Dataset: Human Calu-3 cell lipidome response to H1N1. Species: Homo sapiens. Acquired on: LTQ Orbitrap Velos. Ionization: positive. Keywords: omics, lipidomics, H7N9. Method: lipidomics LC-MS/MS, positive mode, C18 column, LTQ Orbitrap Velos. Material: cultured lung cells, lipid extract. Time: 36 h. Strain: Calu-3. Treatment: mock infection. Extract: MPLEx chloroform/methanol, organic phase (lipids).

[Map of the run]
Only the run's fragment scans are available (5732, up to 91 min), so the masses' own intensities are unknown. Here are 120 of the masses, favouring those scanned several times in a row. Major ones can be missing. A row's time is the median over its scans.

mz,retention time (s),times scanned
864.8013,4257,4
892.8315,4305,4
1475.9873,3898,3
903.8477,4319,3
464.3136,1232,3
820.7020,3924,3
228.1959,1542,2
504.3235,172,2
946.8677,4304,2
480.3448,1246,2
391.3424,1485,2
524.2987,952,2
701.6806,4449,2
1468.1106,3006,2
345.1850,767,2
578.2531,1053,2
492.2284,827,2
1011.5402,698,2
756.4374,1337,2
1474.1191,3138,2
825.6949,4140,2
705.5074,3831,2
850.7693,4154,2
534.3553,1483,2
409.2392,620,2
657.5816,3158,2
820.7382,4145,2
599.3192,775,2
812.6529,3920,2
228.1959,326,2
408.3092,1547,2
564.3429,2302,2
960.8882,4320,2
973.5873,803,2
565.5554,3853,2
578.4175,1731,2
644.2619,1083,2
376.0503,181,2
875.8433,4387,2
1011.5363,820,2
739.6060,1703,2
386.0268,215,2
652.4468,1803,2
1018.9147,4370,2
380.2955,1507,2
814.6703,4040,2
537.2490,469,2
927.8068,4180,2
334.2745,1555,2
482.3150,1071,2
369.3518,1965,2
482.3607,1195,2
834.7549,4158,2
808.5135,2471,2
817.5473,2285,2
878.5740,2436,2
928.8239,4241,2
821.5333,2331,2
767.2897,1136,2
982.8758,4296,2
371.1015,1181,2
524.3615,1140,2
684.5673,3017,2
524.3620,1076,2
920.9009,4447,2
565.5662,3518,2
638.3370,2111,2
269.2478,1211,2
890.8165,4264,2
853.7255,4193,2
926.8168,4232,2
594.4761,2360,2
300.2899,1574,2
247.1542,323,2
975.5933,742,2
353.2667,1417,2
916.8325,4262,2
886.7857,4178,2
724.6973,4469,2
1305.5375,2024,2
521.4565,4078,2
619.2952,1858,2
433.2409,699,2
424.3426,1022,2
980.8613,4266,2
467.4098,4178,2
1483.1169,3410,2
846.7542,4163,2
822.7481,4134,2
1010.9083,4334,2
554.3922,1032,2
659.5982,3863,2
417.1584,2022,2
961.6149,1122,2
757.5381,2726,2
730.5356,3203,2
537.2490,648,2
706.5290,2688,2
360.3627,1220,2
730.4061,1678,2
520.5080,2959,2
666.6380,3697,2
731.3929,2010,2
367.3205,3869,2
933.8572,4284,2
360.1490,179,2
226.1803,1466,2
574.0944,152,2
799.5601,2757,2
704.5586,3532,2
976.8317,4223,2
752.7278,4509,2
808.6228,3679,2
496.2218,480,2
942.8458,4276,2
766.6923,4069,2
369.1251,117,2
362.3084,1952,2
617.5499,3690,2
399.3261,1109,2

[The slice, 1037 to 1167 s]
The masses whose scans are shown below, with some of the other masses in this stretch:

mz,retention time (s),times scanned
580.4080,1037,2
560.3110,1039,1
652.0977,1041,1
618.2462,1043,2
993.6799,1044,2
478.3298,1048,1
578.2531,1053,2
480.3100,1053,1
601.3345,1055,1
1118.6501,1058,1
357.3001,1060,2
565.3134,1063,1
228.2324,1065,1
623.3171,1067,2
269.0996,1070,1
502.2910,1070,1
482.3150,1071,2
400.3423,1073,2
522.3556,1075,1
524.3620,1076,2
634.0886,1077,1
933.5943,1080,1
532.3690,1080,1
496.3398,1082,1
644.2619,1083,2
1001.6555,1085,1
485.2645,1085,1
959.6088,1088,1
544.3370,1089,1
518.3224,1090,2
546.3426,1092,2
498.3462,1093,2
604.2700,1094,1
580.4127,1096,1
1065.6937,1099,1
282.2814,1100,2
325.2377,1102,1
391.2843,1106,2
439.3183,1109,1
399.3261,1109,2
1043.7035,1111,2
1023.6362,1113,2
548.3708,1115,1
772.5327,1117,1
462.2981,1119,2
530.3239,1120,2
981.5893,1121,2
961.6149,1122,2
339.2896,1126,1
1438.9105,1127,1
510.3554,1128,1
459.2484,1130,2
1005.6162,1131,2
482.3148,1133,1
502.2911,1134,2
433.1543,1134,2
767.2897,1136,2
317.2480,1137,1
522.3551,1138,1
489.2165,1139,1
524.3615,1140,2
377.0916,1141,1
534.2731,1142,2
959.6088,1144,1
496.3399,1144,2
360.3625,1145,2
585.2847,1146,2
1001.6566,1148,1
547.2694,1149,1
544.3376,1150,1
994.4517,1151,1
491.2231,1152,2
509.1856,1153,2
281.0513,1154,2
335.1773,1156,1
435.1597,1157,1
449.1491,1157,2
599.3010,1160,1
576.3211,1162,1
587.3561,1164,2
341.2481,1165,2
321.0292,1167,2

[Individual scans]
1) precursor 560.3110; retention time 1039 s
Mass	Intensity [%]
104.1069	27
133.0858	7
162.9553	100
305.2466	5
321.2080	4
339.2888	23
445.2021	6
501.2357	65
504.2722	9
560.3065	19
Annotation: A weak lead: LPC 18:1, C26H52NO7P, [M+K]+.
Peak formulas, by exact mass:
- 104.1069: C5H14NO+
- 162.9553: C2H5KO4P+
- 305.2466: C20H33O2+
- 339.2888: C21H39O3+
- 501.2357: C23H43KO7P+
- 560.3065: precursor

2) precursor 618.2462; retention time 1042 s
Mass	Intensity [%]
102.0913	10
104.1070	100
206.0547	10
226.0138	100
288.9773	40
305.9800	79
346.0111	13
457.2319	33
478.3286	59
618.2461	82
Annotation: Fragments with one fitting formula: 104.1070 C5H14NO+, 102.0913 C5H12NO+. Commonly read as 104.1070 (choline), though other structures fit.

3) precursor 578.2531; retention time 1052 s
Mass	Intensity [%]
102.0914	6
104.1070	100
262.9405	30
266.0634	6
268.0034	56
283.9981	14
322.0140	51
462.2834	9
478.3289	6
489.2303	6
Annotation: Fragments with one fitting formula: 104.1070 C5H14NO+, 102.0914 C5H12NO+. Commonly read as 104.1070 (choline), though other structures fit.

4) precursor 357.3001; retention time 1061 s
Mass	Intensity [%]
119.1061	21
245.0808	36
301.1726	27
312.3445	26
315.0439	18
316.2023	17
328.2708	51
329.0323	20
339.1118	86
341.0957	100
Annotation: Composition C21H41O4+; not identified further. A better scan would help confirm this.

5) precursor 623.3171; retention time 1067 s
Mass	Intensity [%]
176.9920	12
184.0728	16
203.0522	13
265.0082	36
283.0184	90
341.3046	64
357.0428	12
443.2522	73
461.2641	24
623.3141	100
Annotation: A weak lead: LPI 18:0, C27H53O12P, [M+Na]+.
Peak formulas, by exact mass:
- 176.9920: C3H7NaO5P+
- 203.0522: C6H12NaO6+
- 265.0082: C6H11NaO8P+
- 283.0184: C6H13NaO9P+
- 341.3046: C21H41O3+
- 443.2522: C21H41NaO6P+
- 461.2641: C21H43NaO7P+
- 623.3141: precursor

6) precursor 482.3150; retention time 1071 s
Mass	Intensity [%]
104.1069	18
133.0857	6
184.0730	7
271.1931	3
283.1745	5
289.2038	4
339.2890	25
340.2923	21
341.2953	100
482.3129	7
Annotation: Losses from the precursor: C2H8NO4P to 341.2953. Fragments with one fitting formula: 133.0857 C6H13O3+, 104.1069 C5H14NO+. Commonly read as 104.1069 (choline), though other structures fit.

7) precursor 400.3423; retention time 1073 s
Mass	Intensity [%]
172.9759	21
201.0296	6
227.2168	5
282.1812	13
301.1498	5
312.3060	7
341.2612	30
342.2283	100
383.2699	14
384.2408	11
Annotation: Ion formula probably C23H46NO4+. Some main peaks are unassigned, so the spectrum may be mixed.

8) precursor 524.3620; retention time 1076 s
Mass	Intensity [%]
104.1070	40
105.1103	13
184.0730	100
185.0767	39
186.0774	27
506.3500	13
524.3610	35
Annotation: Composition C26H53NO7P+; not identified further. What was isolated is the M+2 isotope of that ion.

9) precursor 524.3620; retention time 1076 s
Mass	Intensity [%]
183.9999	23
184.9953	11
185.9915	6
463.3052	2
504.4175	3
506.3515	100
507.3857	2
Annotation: Composition C26H53NO7P+; not identified further. What was isolated is the M+2 isotope of that ion.

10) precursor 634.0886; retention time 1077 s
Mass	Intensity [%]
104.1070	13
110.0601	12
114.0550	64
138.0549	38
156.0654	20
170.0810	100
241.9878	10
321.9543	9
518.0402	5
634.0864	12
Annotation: Fragments with one fitting formula: 156.0654 C7H10NO3+, 138.0549 C7H8NO2+, 114.0550 C5H8NO2+, 110.0601 C6H8NO+, 104.1070 C5H14NO+.

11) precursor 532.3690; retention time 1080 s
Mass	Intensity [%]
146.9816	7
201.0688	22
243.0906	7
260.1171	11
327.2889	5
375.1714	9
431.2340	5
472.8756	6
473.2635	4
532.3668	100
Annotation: No annotation.

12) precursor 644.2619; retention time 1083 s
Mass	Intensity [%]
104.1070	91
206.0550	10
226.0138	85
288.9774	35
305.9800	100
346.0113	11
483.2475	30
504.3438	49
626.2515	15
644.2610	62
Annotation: Losses from the precursor: H2O to 626.2515. Fragments with one fitting formula: 104.1070 C5H14NO+. Commonly read as 104.1070 (choline), though other structures fit.

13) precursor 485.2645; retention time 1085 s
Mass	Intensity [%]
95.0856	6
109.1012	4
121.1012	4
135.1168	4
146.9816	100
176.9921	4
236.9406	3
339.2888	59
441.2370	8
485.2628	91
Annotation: Ion formula probably C23H43NaO7P+.
Peak formulas, by exact mass:
- 95.0856: C7H11+
- 109.1012: C8H13+
- 121.1012: C9H13+
- 135.1168: C10H15+
- 146.9816: C2H5NaO4P+
- 176.9921: C3H7NaO5P+
- 339.2888: C21H39O3+
- 441.2370: C21H39NaO6P+
- 485.2628: precursor

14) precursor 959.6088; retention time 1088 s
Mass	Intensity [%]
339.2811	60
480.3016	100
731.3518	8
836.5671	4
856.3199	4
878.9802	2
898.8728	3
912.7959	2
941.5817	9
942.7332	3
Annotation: A weak lead: LPE 18:1, C23H46NO7P, [2M+H]+. This ion alone may not settle the call.
Peak formulas, by exact mass:
- 731.3518: C32H61O14P2+

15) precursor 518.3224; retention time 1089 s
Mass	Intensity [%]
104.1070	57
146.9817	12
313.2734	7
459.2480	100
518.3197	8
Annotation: [M+Na]+ of LPC 16:0, C24H50NO7P.
Peak formulas, by exact mass:
- 104.1070: C5H14NO+
- 146.9817: C2H5NaO4P+
- 313.2734: C19H37O3+
- 459.2480: C21H41NaO7P+
- 518.3197: precursor

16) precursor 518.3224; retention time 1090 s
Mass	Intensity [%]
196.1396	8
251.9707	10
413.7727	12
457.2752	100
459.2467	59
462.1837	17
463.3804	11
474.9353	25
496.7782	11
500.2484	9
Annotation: Composition C24H50NNaO7P+; not identified further. A better scan would help confirm this. Some main peaks are unassigned, so the spectrum may be mixed.

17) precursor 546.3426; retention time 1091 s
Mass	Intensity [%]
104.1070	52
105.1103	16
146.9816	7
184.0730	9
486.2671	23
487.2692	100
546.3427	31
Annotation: Losses from the precursor: C3H9N to 487.2692. Fragments with one fitting formula: 104.1070 C5H14NO+. Commonly read as 104.1070 (choline), though other structures fit. Tentative formulas, best first: C31H48NO7+, score 0.39.

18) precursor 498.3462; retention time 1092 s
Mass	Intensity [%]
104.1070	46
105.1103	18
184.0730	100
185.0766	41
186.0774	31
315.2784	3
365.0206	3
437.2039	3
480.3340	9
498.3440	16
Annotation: Ion formula probably C24H51NO7P+. What was isolated is the M+2 isotope of that ion.

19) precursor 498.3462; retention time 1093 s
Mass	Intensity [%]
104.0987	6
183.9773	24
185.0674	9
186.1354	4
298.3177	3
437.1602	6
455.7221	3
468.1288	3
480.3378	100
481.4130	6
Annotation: Tentative formulas, best first: C24H54NO5P2+, score 0.15.

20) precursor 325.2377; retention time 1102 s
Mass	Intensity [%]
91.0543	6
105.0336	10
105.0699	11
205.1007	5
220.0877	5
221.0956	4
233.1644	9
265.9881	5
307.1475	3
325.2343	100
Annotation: Ion formula probably C19H33O4+. This spectrum alone may not be enough to confirm it.

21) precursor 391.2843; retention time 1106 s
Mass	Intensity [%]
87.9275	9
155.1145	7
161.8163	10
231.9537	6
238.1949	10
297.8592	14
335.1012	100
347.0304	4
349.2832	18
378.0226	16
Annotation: Ion formula probably C24H39O4+. A better scan would help confirm this. Some main peaks are unassigned, so the spectrum may be mixed.

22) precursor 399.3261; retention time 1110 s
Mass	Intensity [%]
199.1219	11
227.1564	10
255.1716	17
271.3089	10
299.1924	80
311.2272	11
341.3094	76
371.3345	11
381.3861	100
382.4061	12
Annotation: Composition C27H43O2+; not identified further. A better scan would help confirm this. Some main peaks are unassigned, so the spectrum may be mixed.

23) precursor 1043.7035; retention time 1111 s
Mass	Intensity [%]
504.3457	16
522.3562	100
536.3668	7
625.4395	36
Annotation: Composition C52H105N2O14P2+; not identified further. A better scan would help confirm this. Some main peaks are unassigned, so the spectrum may be mixed.

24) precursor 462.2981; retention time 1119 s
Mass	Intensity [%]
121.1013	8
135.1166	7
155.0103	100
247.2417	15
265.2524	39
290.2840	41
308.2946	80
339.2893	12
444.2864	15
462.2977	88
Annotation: Ion formula probably C23H45NO6P+. This ion alone may not settle the call.
Peak formulas, by exact mass:
- 121.1013: C9H13+
- 135.1166: C10H15+
- 155.0103: C3H8O5P+
- 247.2417: C18H31+
- 265.2524: C18H33O+
- 290.2840: C20H36N+
- 308.2946: C20H38NO+
- 339.2893: C21H39O3+
- 444.2864: C23H43NO5P+
- 462.2977: precursor

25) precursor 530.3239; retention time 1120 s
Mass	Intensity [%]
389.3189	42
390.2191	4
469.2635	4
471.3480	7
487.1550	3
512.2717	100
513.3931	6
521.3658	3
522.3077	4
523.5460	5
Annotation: Composition C27H49NO7P+; not identified further. A better scan would help confirm this.

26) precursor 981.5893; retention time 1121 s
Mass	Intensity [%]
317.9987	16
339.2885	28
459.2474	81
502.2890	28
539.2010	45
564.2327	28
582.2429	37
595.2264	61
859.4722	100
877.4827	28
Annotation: Ion formula probably C46H92N2NaO14P2+. This ion alone may not settle the call.

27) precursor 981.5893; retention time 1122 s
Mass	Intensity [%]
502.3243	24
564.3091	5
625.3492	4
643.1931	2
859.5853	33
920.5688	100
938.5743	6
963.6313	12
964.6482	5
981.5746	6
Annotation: Ion formula probably C46H92N2NaO14P2+. This ion alone may not settle the call.

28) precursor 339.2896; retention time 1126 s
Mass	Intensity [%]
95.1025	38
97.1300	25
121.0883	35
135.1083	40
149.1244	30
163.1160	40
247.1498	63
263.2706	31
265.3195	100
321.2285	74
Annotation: Ion formula probably C21H39O3+. May be an in-source fragment.

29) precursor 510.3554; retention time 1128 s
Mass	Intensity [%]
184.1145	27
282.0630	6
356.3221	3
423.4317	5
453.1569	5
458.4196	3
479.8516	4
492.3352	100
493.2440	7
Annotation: Ion formula probably C25H53NO7P+. A better scan would help confirm this. Some main peaks are unassigned, so the spectrum may be mixed.

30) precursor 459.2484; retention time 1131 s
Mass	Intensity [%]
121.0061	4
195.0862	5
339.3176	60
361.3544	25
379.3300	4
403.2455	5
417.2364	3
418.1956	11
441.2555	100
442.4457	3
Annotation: Composition C21H41NaO7P+; not identified further. A better scan would help confirm this.

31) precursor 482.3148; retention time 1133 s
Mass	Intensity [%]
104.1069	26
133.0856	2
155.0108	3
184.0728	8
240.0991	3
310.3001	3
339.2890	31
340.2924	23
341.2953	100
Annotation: Losses from the precursor: C2H8NO4P to 341.2953. Fragments with one fitting formula: 104.1069 C5H14NO+. Commonly read as 104.1069 (choline), though other structures fit.

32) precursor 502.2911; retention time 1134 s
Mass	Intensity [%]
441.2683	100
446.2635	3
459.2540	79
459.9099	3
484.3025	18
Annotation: Ion formula probably C23H46NNaO7P+.

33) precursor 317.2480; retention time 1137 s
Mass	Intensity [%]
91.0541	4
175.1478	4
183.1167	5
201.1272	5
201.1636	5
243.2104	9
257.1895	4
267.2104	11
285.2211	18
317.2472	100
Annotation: C21H33O2+; most likely C21H32O2 as [M+H]+. No structure assigned.
Peak formulas, by exact mass:
- 91.0541: C7H7+
- 175.1478: C13H19+
- 201.1272: C14H17O+
- 201.1636: C15H21+
- 243.2104: C18H27+
- 257.1895: C18H25O+
- 267.2104: C20H27+
- 285.2211: C20H29O+
- 317.2472: precursor

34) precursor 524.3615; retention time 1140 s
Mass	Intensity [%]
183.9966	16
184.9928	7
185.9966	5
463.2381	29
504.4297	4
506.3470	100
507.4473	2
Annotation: Ion formula probably C26H53NO7P+. What was isolated is the M+2 isotope of that ion.

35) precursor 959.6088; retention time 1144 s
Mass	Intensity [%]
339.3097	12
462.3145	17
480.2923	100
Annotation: A weak lead: LPE 18:1, C23H46NO7P, [2M+H]+. This ion alone may not settle the call.

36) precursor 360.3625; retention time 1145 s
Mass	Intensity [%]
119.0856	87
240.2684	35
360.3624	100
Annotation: Tentatively (4-ethylphenyl)methyl-dimethyl-tetradecylazanium, CCCCCCCCCCCCCC[N+](C)(C)Cc1ccc(CC)cc1 or a related isomer (C25H46N, [M]+).
Possible structures for C25H46N [M]+ (probability):
- (4-ethylphenyl)methyl-dimethyl-tetradecylazanium, CCCCCCCCCCCCCC[N+](C)(C)Cc1ccc(CC)cc1: 0.37
- none of these: 0.63
Peak formulas, by exact mass:
- 119.0856: C9H11+
- 240.2684: C16H34N+
- 360.3624: precursor

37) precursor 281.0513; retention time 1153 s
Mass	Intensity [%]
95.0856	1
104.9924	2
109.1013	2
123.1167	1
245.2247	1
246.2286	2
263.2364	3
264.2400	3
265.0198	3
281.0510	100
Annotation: No annotation.

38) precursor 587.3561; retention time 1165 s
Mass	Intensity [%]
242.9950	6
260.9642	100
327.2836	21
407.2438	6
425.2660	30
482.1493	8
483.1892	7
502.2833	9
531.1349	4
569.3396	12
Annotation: Ion formula probably C32H52NaO8+.

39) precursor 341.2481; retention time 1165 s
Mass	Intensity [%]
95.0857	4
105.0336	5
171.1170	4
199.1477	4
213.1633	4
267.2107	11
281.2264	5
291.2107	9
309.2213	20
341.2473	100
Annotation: Ion formula probably C23H33O2+.
Peak formulas, by exact mass:
- 95.0857: C7H11+
- 105.0336: C7H5O+
- 171.1170: C13H15+
- 199.1477: C15H19+
- 213.1633: C16H21+
- 267.2107: C20H27+
- 281.2264: C21H29+
- 291.2107: C22H27+
- 309.2213: C22H29O+
- 341.2473: precursor

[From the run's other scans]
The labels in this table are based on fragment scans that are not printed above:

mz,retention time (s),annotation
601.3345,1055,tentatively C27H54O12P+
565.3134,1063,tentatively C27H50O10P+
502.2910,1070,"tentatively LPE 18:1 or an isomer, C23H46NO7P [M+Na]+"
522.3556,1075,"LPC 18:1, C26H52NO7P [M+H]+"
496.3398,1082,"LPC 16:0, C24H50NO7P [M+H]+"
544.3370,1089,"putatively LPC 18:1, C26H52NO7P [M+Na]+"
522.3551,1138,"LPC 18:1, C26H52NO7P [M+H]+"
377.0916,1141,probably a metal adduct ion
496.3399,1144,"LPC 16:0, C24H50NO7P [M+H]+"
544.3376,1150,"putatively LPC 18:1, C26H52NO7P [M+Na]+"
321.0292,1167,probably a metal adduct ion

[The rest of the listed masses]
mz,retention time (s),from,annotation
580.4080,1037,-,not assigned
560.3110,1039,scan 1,"tentatively LPC 18:1, C26H52NO7P [M+K]+"
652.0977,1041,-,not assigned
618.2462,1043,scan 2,not assigned
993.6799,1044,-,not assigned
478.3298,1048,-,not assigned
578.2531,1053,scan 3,not assigned
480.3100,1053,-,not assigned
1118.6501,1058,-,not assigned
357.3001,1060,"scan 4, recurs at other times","probably C21H41O4+ (perhaps background, or a peak's tail)"
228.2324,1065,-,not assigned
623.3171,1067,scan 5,"tentatively LPI 18:0, C27H53O12P [M+Na]+"
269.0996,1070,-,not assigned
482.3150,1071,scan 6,not assigned
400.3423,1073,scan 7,tentatively C23H46NO4+ (the spectrum may be mixed)
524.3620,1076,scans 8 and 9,perhaps an isotope peak of C26H53NO7P+
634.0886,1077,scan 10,not assigned
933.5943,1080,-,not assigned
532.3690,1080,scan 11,not assigned
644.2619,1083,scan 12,not assigned
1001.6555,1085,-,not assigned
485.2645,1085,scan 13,tentatively C23H43NaO7P+
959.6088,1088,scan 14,"tentatively LPE 18:1, C23H46NO7P [2M+H]+"
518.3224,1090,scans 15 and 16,"LPC 16:0, C24H50NO7P [M+Na]+"
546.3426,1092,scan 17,not assigned
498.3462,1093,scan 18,perhaps an isotope peak of C24H51NO7P+
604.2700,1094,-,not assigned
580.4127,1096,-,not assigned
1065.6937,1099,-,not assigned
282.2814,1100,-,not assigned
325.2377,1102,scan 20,tentatively C19H33O4+
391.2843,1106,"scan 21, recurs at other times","tentatively C24H39O4+ (the spectrum may be mixed) (perhaps background, or a peak's tail)"
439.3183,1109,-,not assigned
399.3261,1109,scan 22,probably C27H43O2+ (the spectrum may be mixed)
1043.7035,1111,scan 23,probably C52H105N2O14P2+ (the spectrum may be mixed)
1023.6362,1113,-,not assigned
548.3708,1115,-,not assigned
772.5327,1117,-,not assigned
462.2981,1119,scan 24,tentatively C23H45NO6P+
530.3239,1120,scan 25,probably C27H49NO7P+
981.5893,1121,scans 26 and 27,tentatively C46H92N2NaO14P2+
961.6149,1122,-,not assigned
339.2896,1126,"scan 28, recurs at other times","tentatively C21H39O3+ (perhaps background, or a peak's tail)"
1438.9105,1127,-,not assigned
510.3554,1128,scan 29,tentatively C25H53NO7P+ (the spectrum may be mixed)
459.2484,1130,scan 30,probably C21H41NaO7P+
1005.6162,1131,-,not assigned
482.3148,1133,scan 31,not assigned
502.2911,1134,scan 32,tentatively C23H46NNaO7P+
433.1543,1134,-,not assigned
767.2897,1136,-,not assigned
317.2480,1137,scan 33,probably C21H32O2 [M+H]+
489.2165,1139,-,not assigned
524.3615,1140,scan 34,perhaps an isotope peak of C26H53NO7P+
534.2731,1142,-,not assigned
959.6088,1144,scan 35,"tentatively LPE 18:1, C23H46NO7P [2M+H]+"
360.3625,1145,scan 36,"tentatively (4-ethylphenyl)methyl-dimethyl-tetradecylazanium or an isomer, C25H46N [M]+, usually a lab contaminant"
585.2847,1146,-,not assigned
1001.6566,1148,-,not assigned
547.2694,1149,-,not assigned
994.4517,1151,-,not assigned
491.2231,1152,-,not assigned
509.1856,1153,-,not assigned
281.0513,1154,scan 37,not assigned
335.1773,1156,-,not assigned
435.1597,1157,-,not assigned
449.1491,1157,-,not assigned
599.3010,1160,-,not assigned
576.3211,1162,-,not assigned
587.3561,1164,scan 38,tentatively C32H52NaO8+
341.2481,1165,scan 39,tentatively C23H33O2+